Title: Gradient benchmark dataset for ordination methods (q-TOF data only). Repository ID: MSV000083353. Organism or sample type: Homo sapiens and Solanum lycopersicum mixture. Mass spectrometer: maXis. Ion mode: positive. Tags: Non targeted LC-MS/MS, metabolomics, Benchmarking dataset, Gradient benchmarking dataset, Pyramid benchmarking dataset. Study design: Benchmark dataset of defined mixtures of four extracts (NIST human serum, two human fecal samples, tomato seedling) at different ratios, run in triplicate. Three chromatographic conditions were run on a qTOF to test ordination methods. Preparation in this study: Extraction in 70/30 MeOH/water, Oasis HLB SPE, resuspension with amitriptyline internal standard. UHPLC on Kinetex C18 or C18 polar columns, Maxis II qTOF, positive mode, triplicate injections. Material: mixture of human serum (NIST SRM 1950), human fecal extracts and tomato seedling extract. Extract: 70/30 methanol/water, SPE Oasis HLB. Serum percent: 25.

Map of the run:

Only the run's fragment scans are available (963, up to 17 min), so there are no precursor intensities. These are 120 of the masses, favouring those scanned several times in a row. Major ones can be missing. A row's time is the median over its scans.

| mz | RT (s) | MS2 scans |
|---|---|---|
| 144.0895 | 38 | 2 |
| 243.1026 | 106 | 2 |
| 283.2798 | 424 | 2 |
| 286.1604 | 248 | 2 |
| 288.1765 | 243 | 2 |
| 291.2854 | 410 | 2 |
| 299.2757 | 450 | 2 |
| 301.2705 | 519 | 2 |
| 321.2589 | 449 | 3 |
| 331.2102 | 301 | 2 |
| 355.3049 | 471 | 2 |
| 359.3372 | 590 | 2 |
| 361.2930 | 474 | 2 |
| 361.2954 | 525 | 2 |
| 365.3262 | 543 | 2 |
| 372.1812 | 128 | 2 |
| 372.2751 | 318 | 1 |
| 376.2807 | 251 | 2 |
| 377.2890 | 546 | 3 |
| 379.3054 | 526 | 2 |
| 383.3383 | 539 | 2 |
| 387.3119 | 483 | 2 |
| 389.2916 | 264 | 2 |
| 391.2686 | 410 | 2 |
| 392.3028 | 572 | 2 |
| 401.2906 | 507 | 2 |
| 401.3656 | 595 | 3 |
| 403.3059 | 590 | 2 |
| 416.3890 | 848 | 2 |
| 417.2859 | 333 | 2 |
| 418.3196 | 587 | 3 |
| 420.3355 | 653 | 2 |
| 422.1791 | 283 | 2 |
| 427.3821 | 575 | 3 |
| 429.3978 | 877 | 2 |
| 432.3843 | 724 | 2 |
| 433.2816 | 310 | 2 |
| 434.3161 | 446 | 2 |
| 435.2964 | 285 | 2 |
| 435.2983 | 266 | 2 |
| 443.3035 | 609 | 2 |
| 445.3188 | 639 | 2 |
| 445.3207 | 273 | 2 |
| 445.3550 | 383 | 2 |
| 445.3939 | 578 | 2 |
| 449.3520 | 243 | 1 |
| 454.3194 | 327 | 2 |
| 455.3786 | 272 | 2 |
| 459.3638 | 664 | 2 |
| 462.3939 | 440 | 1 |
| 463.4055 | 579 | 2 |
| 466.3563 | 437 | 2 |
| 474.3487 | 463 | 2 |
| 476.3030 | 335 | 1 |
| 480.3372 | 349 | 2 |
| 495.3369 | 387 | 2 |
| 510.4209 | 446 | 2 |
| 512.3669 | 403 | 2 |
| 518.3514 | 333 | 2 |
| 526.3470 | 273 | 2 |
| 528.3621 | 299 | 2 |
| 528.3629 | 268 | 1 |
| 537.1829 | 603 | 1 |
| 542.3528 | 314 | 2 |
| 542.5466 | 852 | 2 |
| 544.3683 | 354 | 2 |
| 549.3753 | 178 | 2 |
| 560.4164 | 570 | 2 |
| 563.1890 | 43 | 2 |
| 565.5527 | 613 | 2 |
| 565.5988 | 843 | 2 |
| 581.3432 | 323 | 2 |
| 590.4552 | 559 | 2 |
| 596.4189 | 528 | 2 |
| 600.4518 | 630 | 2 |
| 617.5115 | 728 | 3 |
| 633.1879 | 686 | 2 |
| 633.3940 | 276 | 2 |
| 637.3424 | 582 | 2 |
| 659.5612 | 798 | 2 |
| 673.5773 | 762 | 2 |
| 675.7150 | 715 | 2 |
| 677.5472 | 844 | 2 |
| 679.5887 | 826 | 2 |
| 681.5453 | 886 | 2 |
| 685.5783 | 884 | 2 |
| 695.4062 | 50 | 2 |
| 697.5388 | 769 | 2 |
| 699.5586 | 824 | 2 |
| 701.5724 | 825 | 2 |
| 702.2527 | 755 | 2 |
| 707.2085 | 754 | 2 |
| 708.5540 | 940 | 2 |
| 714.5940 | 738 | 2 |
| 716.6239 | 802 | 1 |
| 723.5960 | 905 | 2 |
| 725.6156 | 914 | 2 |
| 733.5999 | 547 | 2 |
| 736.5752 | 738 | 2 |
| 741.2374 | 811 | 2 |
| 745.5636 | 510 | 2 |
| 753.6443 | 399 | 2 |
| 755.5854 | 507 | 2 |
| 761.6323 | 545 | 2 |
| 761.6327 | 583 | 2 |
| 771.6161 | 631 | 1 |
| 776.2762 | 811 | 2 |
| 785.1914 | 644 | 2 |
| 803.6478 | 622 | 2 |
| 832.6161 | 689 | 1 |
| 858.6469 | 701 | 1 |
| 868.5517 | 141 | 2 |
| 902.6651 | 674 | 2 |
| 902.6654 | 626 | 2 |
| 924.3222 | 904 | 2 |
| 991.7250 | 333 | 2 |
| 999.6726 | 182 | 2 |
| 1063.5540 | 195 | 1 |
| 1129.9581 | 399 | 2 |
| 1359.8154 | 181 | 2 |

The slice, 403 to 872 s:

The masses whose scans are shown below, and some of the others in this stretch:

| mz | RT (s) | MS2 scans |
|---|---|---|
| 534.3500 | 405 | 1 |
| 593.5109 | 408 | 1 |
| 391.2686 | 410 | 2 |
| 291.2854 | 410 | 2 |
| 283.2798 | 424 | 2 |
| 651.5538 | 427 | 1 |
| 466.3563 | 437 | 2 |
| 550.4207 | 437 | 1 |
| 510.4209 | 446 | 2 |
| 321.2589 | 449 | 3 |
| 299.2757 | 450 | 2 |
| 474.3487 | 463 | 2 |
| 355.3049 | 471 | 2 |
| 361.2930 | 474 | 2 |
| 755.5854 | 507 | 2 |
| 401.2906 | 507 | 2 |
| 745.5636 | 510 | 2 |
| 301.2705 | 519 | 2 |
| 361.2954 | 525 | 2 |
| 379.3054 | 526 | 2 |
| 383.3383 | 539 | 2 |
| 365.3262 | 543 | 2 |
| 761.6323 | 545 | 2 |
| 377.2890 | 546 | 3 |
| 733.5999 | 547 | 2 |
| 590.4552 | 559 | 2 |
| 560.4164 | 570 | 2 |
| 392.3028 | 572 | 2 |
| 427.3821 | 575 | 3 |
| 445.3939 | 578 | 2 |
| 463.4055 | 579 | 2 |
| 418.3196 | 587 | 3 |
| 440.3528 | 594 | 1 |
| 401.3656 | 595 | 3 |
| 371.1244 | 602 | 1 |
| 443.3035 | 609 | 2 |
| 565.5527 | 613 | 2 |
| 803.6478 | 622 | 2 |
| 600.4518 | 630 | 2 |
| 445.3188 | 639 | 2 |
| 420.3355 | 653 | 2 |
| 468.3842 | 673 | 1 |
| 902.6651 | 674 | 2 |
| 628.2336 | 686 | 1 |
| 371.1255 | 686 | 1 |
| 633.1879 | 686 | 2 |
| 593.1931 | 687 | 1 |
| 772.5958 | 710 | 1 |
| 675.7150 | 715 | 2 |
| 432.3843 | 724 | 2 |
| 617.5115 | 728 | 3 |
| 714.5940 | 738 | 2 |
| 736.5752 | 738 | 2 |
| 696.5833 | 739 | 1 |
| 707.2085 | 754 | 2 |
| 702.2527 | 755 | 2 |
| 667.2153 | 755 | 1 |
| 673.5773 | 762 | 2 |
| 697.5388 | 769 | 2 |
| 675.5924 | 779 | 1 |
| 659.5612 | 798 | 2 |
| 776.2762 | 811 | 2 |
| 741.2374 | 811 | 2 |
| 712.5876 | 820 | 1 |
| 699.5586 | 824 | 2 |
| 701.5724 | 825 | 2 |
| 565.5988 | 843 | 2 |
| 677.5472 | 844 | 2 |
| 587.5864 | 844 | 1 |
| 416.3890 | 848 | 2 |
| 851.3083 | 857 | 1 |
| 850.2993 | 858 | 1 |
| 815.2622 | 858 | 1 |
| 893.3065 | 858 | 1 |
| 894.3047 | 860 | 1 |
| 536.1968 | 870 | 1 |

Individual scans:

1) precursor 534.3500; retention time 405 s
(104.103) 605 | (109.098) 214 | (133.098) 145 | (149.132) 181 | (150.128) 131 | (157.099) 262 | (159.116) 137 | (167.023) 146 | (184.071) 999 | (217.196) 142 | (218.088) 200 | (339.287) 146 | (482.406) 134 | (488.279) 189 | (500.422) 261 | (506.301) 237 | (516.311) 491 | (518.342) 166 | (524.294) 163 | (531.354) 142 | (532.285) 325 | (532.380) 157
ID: Ion formula probably C27H53NO7P+.

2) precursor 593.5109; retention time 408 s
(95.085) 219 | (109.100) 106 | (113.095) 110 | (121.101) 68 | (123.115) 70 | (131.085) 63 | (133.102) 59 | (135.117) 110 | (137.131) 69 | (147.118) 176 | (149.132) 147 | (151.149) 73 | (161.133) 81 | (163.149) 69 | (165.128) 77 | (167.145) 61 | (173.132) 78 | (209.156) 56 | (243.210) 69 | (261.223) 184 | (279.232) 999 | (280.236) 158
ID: Ion formula probably C37H69O5+. The call may need more than this one scan. Estimated probability 0.62.
Chance of each structure for C37H68O5 [M+H]+: 12% CCCCCCC(O)CC=CCCCCCCCC(=O)OC(CC=CCCCCCCCC(=O)OC)CCCCCC; 88% other
Fragment ions: m/z 95.085 C7H11+; m/z 109.100 C8H13+; m/z 113.095 C7H13O+; m/z 121.101 C9H13+; m/z 123.115 C9H15+; m/z 131.085 C10H11+; m/z 133.102 C10H13+; m/z 135.117 C10H15+; m/z 137.131 C10H17+; m/z 147.118 C11H15+; m/z 149.132 C11H17+; m/z 151.149 C11H19+; m/z 161.133 C12H17+; m/z 163.149 C12H19+; m/z 165.128 C11H17O+; m/z 167.145 C11H19O+; m/z 173.132 C13H17+; m/z 209.156 C13H21O2+; m/z 243.210 C18H27+; m/z 261.223 C18H29O+; m/z 279.232 C18H31O2+

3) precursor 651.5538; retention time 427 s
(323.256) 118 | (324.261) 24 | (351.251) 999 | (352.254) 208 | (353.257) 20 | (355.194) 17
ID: Ion formula C38H76NaO6+; adduct and structure open. This scan alone may not settle the call. Estimated probability 0.91.

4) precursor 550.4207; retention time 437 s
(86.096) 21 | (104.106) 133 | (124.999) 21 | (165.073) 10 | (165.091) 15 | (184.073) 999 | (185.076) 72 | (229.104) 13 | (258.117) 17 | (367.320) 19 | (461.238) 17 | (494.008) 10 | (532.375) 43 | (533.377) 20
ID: A weak lead: LPC O-21:1, C29H60NO6P, [M+H]+. Estimated probability 0.52.
Fragment ions: m/z 104.106 C5H14NO+; m/z 184.073 C5H15NO4P+

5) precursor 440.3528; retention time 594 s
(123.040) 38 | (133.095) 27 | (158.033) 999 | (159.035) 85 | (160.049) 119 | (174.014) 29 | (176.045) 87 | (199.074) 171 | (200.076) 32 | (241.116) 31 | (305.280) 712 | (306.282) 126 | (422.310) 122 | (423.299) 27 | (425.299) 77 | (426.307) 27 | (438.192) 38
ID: Ion formula probably C27H47NNaO2+. This ion alone may not settle the call. Estimated probability 0.72.
Fragment ions: m/z 305.280 C19H38NaO+ (loss of C8H9NO)

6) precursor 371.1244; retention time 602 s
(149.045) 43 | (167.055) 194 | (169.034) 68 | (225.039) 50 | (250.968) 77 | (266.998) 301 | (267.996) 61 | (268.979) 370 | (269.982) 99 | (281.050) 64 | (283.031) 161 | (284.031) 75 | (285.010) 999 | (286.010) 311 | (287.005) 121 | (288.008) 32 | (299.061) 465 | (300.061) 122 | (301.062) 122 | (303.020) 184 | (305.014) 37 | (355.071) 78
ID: Likely siloxane background ion. Estimated probability 0.95.

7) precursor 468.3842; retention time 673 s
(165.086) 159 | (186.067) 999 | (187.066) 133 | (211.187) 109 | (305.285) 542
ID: Ion formula C29H51NNaO2+; adduct and structure open. This ion alone may not settle the call.

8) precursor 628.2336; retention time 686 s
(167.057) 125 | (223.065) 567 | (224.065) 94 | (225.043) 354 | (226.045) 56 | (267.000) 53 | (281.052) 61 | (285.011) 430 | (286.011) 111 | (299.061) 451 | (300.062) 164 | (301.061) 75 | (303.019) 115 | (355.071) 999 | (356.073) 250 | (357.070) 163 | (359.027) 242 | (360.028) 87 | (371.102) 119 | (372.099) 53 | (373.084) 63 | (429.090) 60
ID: Likely siloxane background ion. Estimated probability 0.95.

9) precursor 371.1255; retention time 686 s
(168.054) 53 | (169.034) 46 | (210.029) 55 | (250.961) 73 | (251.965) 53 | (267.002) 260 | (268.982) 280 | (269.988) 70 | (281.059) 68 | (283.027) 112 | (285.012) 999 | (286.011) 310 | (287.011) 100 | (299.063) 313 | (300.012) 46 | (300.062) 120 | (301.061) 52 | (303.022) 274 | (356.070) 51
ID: Likely siloxane background ion. Estimated probability 0.95.

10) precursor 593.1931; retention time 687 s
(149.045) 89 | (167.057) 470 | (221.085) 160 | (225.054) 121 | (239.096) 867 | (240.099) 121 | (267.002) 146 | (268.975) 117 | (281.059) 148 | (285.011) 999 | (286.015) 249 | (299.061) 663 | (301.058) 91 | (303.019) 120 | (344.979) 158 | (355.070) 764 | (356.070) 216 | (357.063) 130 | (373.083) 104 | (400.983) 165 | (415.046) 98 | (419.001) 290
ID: Likely siloxane background ion. Estimated probability 0.95.

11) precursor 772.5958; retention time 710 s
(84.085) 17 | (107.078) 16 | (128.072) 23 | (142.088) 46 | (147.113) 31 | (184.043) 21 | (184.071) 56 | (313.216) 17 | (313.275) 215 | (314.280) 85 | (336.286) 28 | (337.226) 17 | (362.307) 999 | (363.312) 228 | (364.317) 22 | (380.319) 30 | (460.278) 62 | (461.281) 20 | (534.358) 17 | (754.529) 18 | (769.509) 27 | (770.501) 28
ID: Likely formula C43H82NO8P ([M+H]+, ion C43H83NO8P+). Estimated probability 0.75.
Chance of each structure for C43H82NO8P [M+H]+: 24% CCCCCC=CCC=CCCCCCCCCCCCC(=O)NCCOP(=O)(O)OCC(O)COC(=O)CCCCCCCCCCCCCCC; 8% CCCCCC=CCC=CCCCCCCCCCC(=O)NCCOP(=O)(O)OCC(O)COC(=O)CCCCCCCCCCCCCCCCC; 6% CCCCCC=CCC=CCCCCCCCC(=O)NCCOP(=O)(O)OCC(O)COC(=O)CCCCCCCCCCCCCCCCCCC; 62% other
Fragment ions: m/z 142.088 C7H12NO2+; m/z 313.275 C19H37O3+; m/z 362.307 C23H40NO2+; m/z 460.278 C23H43NO6P+

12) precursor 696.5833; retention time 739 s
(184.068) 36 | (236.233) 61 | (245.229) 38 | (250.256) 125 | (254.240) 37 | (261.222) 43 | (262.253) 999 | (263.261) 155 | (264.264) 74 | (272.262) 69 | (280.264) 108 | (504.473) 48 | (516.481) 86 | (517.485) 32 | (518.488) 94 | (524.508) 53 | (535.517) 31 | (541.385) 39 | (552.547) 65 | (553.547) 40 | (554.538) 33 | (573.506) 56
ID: A weak lead: HexCer 35:1;O2, C41H79NO8, [M+H-H2O]+. This scan alone may not settle the call. Estimated probability 0.55.
Fragment ions: m/z 261.222 C18H29O+; m/z 262.253 C18H32N+; m/z 280.264 C18H34NO+; m/z 504.473 C33H62NO2+ (loss of C8H16O5); m/z 516.481 C34H62NO2+ (loss of C7H16O5); m/z 518.488 C34H64NO2+ (loss of C7H14O5); m/z 524.508 C33H66NO3+ (loss of C8H12O4); m/z 552.547 C39H70N+; m/z 573.506 C34H69O6+ (loss of C7H9NO)

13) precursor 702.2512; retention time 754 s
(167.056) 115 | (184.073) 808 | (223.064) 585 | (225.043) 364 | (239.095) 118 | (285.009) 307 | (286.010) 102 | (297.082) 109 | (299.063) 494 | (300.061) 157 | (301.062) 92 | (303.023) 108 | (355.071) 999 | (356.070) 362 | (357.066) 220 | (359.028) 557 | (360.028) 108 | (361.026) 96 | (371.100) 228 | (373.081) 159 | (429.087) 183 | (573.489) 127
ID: Likely siloxane background ion. Estimated probability 0.95.

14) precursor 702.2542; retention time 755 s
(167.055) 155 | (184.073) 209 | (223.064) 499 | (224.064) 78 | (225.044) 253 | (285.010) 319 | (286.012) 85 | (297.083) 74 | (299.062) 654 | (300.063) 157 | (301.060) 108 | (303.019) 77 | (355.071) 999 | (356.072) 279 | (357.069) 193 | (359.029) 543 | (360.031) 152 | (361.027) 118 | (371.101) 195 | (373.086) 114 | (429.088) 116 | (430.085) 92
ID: Likely siloxane background ion. Estimated probability 0.95.

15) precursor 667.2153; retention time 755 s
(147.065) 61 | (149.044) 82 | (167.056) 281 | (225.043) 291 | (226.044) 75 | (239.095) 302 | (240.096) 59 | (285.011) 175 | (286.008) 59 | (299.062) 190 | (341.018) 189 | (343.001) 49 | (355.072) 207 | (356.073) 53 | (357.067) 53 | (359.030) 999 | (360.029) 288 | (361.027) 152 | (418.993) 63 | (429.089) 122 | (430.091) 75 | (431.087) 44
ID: Likely siloxane background ion. Estimated probability 0.95.

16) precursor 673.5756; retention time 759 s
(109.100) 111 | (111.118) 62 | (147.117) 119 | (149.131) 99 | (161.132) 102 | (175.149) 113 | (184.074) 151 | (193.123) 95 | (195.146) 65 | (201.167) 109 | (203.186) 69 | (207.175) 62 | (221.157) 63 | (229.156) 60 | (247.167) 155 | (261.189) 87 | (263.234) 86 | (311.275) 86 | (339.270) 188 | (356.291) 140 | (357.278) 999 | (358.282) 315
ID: Ion formula probably C43H77O5+. Estimated probability 0.64.
Chance of each structure for C43H76O5 [M+H]+: 38% CCCCCCCCCCCCCCCCCCC(=O)OC1CCC2(C)C(CCC3C2CC(O)C2(C)C(C(C)CCC(=O)O)CCC32)C1; 62% other
Fragment ions: m/z 109.100 C8H13+; m/z 111.118 C8H15+; m/z 147.117 C11H15+; m/z 149.131 C11H17+; m/z 161.132 C12H17+; m/z 175.149 C13H19+; m/z 193.123 C12H17O2+; m/z 207.175 C14H23O+; m/z 247.167 C16H23O2+; m/z 263.234 C18H31O+; m/z 311.275 C23H35+; m/z 339.270 C24H35O+; m/z 357.278 C24H37O2+

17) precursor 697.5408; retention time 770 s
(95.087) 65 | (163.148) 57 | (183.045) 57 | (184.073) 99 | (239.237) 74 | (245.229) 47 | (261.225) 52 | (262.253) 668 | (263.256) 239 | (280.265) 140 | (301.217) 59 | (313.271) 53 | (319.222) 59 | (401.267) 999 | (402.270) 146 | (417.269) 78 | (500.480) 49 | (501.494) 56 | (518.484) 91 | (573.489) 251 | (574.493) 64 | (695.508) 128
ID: Ion formula probably C42H74NaO6+. This scan alone may not settle the call.

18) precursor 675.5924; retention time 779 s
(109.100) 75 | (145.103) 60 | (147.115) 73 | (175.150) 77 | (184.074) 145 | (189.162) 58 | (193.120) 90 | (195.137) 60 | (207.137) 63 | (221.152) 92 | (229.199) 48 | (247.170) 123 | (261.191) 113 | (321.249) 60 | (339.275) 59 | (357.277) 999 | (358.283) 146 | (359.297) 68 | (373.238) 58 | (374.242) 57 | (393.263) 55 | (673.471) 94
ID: Ion formula probably C43H79O5+. Estimated probability 0.54.
Fragment ions: m/z 109.100 C8H13+; m/z 147.115 C11H15+; m/z 189.162 C14H21+; m/z 193.120 C12H17O2+; m/z 195.137 C12H19O2+; m/z 207.137 C13H19O2+; m/z 221.152 C14H21O2+; m/z 247.170 C16H23O2+; m/z 357.277 C24H37O2+; m/z 359.297 C24H39O2+; m/z 393.263 C23H37O5+

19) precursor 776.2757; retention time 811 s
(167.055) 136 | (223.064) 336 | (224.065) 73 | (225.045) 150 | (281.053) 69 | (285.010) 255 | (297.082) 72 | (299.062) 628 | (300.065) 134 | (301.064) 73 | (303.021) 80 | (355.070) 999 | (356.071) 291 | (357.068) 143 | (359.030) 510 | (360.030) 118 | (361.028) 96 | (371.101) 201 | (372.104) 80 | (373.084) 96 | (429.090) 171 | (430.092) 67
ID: Likely siloxane background ion. Estimated probability 0.95.

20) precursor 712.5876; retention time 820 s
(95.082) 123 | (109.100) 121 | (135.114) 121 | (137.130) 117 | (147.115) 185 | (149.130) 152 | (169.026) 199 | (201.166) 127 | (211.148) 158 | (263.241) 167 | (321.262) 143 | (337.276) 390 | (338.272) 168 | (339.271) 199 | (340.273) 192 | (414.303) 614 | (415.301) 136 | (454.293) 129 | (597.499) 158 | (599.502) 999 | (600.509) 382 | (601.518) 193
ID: Ion formula probably C45H78NO5+. Estimated probability 0.57.
Fragment ions: m/z 109.100 C8H13+; m/z 147.115 C11H15+; m/z 201.166 C15H21+; m/z 211.148 C16H19+; m/z 321.262 C17H37O5+; m/z 338.272 C20H36NO3+; m/z 339.271 C24H35O+; m/z 414.303 C26H40NO3+; m/z 597.499 C43H65O+; m/z 599.502 C39H67O4+ (loss of C6H11NO); m/z 600.509 C42H66NO+; m/z 601.518 C39H69O4+ (loss of C6H9NO)

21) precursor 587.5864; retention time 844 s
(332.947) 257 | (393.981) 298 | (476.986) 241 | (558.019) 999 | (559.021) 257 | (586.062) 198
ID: Ion formula C37H76N2NaO+; adduct and structure open. This ion alone may not settle the call.

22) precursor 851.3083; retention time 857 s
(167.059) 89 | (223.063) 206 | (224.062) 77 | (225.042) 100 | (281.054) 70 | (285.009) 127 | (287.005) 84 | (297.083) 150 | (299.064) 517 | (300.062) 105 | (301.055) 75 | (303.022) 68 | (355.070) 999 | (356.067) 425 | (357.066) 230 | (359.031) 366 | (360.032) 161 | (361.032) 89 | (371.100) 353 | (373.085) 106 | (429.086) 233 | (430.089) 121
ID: Likely siloxane background ion. Estimated probability 0.95.

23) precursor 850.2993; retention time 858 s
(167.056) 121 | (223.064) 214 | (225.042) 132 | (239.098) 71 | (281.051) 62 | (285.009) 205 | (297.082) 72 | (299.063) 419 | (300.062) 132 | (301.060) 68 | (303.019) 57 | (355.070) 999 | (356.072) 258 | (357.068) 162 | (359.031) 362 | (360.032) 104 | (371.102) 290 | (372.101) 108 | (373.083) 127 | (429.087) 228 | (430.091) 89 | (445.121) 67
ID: Likely siloxane background ion. Estimated probability 0.95.

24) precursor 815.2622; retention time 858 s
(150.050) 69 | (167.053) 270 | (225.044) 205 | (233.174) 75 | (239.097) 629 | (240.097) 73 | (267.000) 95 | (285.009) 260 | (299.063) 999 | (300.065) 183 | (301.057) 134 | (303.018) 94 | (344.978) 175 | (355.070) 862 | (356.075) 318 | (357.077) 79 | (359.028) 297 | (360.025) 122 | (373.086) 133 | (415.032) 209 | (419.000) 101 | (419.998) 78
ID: Likely siloxane background ion. Estimated probability 0.95.

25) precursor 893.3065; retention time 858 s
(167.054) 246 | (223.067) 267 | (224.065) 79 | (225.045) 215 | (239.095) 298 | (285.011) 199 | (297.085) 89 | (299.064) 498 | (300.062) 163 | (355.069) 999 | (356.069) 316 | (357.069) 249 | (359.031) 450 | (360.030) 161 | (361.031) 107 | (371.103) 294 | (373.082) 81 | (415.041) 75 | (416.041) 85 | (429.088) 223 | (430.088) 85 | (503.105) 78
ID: Likely siloxane background ion. Estimated probability 0.95.

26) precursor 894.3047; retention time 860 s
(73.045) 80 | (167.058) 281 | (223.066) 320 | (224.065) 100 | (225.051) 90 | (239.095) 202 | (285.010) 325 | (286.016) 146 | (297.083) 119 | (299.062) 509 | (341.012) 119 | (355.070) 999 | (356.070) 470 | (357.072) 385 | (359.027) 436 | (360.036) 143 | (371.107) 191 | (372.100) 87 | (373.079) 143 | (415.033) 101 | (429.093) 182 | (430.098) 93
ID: Likely siloxane background ion. Estimated probability 0.95.

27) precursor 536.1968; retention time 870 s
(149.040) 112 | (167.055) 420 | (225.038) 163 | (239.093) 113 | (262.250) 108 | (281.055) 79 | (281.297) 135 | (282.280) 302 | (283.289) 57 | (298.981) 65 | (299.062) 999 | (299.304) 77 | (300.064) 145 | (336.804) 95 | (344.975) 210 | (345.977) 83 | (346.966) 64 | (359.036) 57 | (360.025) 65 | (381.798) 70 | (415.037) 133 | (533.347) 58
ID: Likely siloxane background ion. Estimated probability 0.95.

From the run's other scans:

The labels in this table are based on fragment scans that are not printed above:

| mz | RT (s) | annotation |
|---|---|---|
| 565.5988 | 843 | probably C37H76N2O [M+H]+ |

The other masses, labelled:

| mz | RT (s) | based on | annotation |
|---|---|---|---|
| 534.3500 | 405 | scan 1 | tentatively C27H53NO7P+ |
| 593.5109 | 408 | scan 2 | tentatively C37H69O5+ |
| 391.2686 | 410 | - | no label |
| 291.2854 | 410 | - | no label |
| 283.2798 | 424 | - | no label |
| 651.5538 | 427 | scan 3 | probably C38H76NaO6+ |
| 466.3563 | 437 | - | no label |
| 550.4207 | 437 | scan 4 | tentatively LPC O-21:1, C29H60NO6P [M+H]+ |
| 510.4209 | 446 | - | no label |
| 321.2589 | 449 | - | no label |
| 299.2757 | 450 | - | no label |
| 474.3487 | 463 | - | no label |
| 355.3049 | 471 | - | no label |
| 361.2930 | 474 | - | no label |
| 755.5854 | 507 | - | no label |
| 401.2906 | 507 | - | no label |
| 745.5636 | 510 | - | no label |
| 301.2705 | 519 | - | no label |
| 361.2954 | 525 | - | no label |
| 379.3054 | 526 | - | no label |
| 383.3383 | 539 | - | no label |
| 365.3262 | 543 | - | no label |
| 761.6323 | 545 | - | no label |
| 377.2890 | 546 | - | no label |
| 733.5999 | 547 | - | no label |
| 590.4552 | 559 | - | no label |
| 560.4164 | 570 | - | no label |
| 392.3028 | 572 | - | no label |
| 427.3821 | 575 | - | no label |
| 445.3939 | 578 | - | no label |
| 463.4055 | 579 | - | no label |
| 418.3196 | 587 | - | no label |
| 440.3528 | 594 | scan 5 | tentatively C27H47NNaO2+ |
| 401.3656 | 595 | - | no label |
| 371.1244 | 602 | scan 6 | probably a siloxane background ion |
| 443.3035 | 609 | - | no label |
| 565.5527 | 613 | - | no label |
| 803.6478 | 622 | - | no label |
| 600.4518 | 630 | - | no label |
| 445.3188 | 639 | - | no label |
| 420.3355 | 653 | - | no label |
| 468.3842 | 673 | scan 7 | probably C29H51NNaO2+ |
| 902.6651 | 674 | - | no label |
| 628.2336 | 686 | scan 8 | probably a siloxane background ion |
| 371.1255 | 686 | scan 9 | probably a siloxane background ion |
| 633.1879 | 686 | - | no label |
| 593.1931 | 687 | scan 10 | probably a siloxane background ion |
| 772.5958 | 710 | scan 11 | probably C43H82NO8P [M+H]+ |
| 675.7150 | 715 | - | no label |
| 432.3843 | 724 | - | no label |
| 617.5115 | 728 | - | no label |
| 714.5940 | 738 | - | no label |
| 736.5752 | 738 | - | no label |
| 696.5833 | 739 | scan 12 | tentatively HexCer 35:1;O2, C41H79NO8 [M+H-H2O]+ |
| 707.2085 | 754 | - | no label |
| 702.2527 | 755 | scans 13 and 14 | probably a siloxane background ion |
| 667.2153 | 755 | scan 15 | probably a siloxane background ion |
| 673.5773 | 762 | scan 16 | tentatively C43H77O5+ |
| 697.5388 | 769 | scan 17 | tentatively C42H74NaO6+ |
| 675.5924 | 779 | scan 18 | tentatively C43H79O5+ |
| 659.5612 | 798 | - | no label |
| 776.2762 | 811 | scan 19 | probably a siloxane background ion |
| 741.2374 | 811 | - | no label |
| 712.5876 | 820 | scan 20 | tentatively C45H78NO5+ |
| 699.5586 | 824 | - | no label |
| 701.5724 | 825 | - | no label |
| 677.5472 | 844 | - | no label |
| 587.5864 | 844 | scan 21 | probably C37H76N2NaO+ |
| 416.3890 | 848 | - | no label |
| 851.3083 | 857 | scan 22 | probably a siloxane background ion |
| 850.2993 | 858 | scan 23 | probably a siloxane background ion |
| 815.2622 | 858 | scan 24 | probably a siloxane background ion |
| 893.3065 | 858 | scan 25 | probably a siloxane background ion |
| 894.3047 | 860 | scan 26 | probably a siloxane background ion |
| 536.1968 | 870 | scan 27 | probably a siloxane background ion |